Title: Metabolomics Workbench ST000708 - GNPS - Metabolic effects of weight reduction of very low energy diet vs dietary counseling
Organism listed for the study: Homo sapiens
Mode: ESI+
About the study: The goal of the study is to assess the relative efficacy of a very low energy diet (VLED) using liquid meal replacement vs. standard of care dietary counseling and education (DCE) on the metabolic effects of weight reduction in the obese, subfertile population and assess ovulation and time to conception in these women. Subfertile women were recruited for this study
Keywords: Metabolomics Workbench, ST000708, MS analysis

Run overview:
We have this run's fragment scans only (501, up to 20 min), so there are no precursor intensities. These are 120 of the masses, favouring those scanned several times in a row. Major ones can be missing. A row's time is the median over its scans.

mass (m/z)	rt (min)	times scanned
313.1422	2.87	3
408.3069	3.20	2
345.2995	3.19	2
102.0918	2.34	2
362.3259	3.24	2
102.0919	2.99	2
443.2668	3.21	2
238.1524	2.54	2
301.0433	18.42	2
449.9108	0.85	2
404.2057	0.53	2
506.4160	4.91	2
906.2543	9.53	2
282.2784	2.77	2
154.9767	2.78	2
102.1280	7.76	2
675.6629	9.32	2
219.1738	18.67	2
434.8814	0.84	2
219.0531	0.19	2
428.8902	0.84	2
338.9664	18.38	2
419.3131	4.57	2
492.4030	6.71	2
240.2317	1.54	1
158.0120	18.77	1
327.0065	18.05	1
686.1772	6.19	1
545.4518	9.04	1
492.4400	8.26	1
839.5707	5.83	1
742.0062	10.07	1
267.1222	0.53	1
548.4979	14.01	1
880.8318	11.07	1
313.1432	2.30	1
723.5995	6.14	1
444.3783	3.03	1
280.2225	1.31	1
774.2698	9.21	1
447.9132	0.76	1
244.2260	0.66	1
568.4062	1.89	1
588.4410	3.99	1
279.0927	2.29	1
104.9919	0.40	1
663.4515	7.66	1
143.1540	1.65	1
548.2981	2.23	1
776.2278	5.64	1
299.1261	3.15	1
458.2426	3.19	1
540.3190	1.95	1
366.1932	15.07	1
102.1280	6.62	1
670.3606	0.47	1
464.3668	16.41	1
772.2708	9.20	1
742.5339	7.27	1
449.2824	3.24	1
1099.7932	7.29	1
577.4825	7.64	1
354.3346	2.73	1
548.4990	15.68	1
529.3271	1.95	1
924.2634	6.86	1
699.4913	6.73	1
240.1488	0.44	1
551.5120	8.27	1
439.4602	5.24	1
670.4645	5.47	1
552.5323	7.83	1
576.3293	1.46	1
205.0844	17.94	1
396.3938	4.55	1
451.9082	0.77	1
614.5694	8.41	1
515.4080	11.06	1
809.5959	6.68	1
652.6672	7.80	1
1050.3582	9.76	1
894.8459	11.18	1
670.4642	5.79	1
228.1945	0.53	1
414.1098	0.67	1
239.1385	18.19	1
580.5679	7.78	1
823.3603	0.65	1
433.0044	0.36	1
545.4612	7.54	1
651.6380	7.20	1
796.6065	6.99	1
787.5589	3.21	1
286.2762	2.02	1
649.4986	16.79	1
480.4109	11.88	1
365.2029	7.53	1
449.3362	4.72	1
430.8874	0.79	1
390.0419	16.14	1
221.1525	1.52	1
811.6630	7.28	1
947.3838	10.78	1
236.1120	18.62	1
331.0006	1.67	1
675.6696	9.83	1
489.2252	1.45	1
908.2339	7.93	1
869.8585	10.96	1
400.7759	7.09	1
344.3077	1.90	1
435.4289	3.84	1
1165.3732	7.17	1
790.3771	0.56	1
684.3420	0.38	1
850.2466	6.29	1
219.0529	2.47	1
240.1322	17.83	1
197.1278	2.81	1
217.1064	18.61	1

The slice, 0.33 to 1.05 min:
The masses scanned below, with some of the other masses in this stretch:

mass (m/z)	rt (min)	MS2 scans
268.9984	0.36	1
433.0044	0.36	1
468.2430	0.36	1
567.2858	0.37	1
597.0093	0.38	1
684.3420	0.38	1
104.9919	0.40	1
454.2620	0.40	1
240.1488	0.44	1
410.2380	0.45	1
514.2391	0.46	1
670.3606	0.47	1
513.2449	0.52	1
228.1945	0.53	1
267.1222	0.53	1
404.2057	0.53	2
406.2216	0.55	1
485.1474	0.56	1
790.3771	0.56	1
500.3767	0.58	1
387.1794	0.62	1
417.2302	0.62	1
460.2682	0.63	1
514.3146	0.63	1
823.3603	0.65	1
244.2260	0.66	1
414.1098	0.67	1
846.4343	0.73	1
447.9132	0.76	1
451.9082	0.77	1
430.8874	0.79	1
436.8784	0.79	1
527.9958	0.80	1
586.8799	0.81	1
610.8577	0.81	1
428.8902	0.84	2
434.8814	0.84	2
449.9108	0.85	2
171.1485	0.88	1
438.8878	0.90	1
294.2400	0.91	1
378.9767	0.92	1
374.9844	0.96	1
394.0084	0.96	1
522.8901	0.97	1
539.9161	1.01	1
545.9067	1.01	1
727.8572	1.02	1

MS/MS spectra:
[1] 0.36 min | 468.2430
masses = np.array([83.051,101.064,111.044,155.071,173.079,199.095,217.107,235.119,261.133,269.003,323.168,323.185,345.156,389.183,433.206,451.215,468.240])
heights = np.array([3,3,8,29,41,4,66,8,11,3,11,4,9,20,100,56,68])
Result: Likely formula C20H34O11 ([M+NH4]+, ion C20H38NO11+). Confidence 0.92. Class: Carboxylic acids and derivatives.
Chance of each structure for C20H34O11 [M+NH4]+: O=C(O)CCCCC(=O)OCCOCCOC(=O)CCCCC(=O)OCCOCCO (in silico): 0.11; something else: 0.89
Assigned peaks: 468.240 C20H38NO11+ precursor; 451.215 C20H35O11+; 433.206 C20H33O10+; 323.168 C14H27O8+; 261.133 C12H21O6+; 217.107 C10H17O5+; 155.071 C8H11O3+; 111.044 C6H7O2+

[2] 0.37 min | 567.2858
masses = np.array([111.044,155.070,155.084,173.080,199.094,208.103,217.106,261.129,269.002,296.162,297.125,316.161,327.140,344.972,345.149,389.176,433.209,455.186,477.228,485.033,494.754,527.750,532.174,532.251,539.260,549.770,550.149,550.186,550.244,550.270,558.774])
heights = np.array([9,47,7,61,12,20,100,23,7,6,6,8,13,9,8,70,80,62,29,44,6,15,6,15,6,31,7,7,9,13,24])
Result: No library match. Formula: undetermined. Precursor loses H2O + NH3 to 532.251. Fragments with one fitting formula: 111.044 C6H7O2+.

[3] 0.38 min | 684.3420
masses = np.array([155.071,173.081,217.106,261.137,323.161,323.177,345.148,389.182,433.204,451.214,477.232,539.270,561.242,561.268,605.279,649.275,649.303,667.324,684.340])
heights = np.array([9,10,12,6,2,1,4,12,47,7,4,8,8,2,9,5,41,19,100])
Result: Likely formula C30H50O16 ([M+NH4]+, ion C30H54NO16+). Confidence 0.94. Class: Carboxylic acids and derivatives.
Chance of each structure for C30H50O16 [M+NH4]+: O=C(O)CCCCC(=O)OCCOCCOC(=O)CCCCC(=O)OCCOCCOC(=O)CCCCC(=O)OCCOCCO (in silico): 0.20; something else: 0.80
Assigned peaks: 684.340 C30H54NO16+ precursor; 649.303 C30H49O15+; 605.279 C28H45O14+; 539.270 C24H43O13+; 477.232 C22H37O11+; 451.214 C20H35O11+; 433.204 C20H33O10+; 389.182 C18H29O9+; 345.148 C23H21O3+; 217.106 C10H17O5+; 173.081 C8H13O4+; 155.071 C8H11O3+

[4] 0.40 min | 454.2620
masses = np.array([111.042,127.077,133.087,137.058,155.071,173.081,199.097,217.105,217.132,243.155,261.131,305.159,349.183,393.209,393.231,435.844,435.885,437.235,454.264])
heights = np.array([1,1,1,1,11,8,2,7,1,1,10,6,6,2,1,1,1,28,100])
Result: Likely formula C20H36O10 ([M+NH4]+, ion C20H40NO10+). Confidence 0.94.
Chance of each structure for C20H36O10 [M+NH4]+: O=C1CCCCC(=O)OCCOCCOCCOCCOCCOCCOCCO1 (in silico): 0.15; something else: 0.85
Assigned peaks: 454.264 C20H40NO10+ precursor; 437.235 C20H37O10+; 393.209 C18H33O9+; 305.159 C14H25O7+; 261.131 C12H21O6+; 217.105 C10H17O5+; 199.097 C10H15O4+; 173.081 C8H13O4+; 155.071 C8H11O3+; 133.087 C6H13O3+

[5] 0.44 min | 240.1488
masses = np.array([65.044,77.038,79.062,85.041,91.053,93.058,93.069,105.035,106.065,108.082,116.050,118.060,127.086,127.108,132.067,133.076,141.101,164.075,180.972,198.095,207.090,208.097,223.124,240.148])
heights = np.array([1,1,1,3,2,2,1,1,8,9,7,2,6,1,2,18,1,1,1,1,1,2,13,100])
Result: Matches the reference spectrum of Ditolylguanidine. Formula C15H17N3, ion [M+H]+, structure Cc1ccccc1N=C(N)Nc1ccccc1C.
Assigned peaks: 240.148 C15H18N3+ precursor; 223.124 C15H15N2+; 133.076 C8H9N2+; 116.050 C8H6N+; 106.065 C7H8N+; 91.053 C7H7+

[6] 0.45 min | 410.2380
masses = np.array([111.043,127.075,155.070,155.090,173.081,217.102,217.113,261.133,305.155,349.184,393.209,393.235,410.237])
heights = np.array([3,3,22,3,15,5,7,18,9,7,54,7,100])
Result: Likely formula C18H32O9 ([M+NH4]+, ion C18H36NO9+). Confidence 0.84.
Chance of each structure for C18H32O9 [M+NH4]+: O=C1CCCCC(=O)OCCOCCOCCOCCOCCOCCO1 (in silico): 0.12; something else: 0.88
Assigned peaks: 410.237 C18H36NO9+ precursor; 393.209 C18H33O9+; 349.184 C16H29O8+; 261.133 C12H21O6+; 217.102 C17H13+; 173.081 C8H13O4+; 155.070 C8H11O3+; 127.075 C7H11O2+

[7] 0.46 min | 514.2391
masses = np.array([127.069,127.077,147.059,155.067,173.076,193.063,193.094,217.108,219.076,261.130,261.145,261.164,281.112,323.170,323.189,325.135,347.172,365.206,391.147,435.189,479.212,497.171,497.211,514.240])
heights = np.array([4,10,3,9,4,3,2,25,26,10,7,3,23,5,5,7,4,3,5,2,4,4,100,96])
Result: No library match. Formula: undetermined.

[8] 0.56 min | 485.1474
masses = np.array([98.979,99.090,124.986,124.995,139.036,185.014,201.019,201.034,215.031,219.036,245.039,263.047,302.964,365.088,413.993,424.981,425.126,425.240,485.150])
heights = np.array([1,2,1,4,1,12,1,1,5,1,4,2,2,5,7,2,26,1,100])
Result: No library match. Ranked ion formulas (unconfirmed): C23H25N4O6S+ 0.17. Precursor loses C2H4O2 to 425.126.

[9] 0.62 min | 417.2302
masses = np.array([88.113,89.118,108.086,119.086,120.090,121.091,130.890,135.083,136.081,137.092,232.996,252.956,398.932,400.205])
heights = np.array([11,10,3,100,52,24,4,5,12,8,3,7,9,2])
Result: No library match. Ranked ion formulas (unconfirmed): C23H34N2O3P+ 0.17. Fragments with one fitting formula: 119.086 C9H11+.

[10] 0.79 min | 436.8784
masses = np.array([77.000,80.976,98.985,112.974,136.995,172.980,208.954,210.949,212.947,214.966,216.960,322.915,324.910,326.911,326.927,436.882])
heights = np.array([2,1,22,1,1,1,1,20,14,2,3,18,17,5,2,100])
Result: Reads as inorganic or metal-containing ion. Confidence 0.80.

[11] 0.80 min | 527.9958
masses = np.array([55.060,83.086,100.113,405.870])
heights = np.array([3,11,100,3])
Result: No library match. Formula: undetermined. Fragments with one fitting formula: 100.113 C6H14N+, 83.086 C6H11+.

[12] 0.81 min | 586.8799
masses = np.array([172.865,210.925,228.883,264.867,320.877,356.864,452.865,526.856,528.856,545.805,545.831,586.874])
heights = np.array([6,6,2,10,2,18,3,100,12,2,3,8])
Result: Reads as inorganic or metal-containing ion. Confidence 0.80.

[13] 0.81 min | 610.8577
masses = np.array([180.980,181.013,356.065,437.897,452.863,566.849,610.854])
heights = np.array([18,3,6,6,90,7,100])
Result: Reads as inorganic or metal-containing ion. Confidence 0.65.

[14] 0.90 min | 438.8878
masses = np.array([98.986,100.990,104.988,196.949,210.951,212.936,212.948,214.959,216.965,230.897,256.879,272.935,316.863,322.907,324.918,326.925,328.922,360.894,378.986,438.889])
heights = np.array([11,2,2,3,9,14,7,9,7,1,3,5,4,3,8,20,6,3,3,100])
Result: Reads as inorganic or metal-containing ion. Confidence 0.65.

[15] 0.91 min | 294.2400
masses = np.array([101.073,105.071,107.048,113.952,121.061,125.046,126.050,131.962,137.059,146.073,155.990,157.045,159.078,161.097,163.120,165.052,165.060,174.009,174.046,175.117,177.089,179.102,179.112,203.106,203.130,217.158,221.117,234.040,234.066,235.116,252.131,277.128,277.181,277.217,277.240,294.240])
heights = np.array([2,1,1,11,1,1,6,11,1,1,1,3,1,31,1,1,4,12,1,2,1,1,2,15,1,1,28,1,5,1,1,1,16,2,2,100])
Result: Best ion formula, uncertain: C16H33NNaO2+. This ion alone may not settle the call.

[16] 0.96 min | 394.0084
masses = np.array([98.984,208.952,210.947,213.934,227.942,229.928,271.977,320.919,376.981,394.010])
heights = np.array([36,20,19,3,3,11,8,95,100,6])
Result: Reads as inorganic or metal-containing ion. Confidence 0.80.

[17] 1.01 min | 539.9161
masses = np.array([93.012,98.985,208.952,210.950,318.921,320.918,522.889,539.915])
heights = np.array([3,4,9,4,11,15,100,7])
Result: Reads as inorganic or metal-containing ion. Confidence 0.80.

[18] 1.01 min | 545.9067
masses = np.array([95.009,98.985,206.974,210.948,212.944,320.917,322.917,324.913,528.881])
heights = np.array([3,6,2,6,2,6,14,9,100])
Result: Reads as inorganic or metal-containing ion. Confidence 0.65.

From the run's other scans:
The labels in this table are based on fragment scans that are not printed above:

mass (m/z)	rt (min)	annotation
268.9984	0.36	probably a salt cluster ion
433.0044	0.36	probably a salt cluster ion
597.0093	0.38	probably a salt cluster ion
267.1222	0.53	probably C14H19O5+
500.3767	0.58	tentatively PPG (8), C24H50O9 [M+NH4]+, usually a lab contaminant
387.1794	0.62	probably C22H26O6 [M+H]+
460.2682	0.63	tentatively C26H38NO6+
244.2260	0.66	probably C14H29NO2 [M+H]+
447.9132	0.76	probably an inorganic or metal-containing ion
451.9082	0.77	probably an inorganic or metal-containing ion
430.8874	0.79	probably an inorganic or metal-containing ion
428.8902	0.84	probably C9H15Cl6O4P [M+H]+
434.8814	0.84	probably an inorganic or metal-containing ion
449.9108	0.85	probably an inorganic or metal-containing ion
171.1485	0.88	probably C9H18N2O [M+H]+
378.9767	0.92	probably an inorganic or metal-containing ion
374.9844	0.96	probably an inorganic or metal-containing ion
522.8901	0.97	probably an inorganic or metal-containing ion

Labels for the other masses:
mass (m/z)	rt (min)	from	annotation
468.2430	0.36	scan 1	probably C20H34O11 [M+NH4]+
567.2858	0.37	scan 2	unlabelled
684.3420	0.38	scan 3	probably C30H50O16 [M+NH4]+
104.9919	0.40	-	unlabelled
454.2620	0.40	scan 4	probably C20H36O10 [M+NH4]+
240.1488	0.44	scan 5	putatively Ditolylguanidine, C15H17N3 [M+H]+, usually a lab contaminant
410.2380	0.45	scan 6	probably C18H32O9 [M+NH4]+
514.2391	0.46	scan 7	unlabelled
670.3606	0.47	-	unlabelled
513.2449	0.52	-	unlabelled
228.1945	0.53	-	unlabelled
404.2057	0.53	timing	probably [M+NH4]+ of the molecule that gives 387.1794 (C22H26O6)
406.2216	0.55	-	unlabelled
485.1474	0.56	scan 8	unlabelled
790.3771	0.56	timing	probably [2M+NH4]+ of the molecule that gives 387.1794 (C22H26O6)
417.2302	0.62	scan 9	unlabelled
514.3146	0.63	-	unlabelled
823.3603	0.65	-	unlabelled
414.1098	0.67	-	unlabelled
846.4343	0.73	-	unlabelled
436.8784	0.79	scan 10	probably an inorganic or metal-containing ion
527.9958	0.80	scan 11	unlabelled
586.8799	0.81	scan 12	probably an inorganic or metal-containing ion
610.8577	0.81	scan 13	probably an inorganic or metal-containing ion
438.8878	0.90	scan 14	probably an inorganic or metal-containing ion
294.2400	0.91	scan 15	tentatively C16H33NNaO2+
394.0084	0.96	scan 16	probably an inorganic or metal-containing ion
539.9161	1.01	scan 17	probably an inorganic or metal-containing ion
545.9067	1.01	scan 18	probably an inorganic or metal-containing ion
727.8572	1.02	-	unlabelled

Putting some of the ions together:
- At 0.62 min, 3 masses probably come from one molecule, C22H26O6: 387.1794 [M+H]+, 404.2057 [M+NH4]+ and 790.3771 [2M+NH4]+.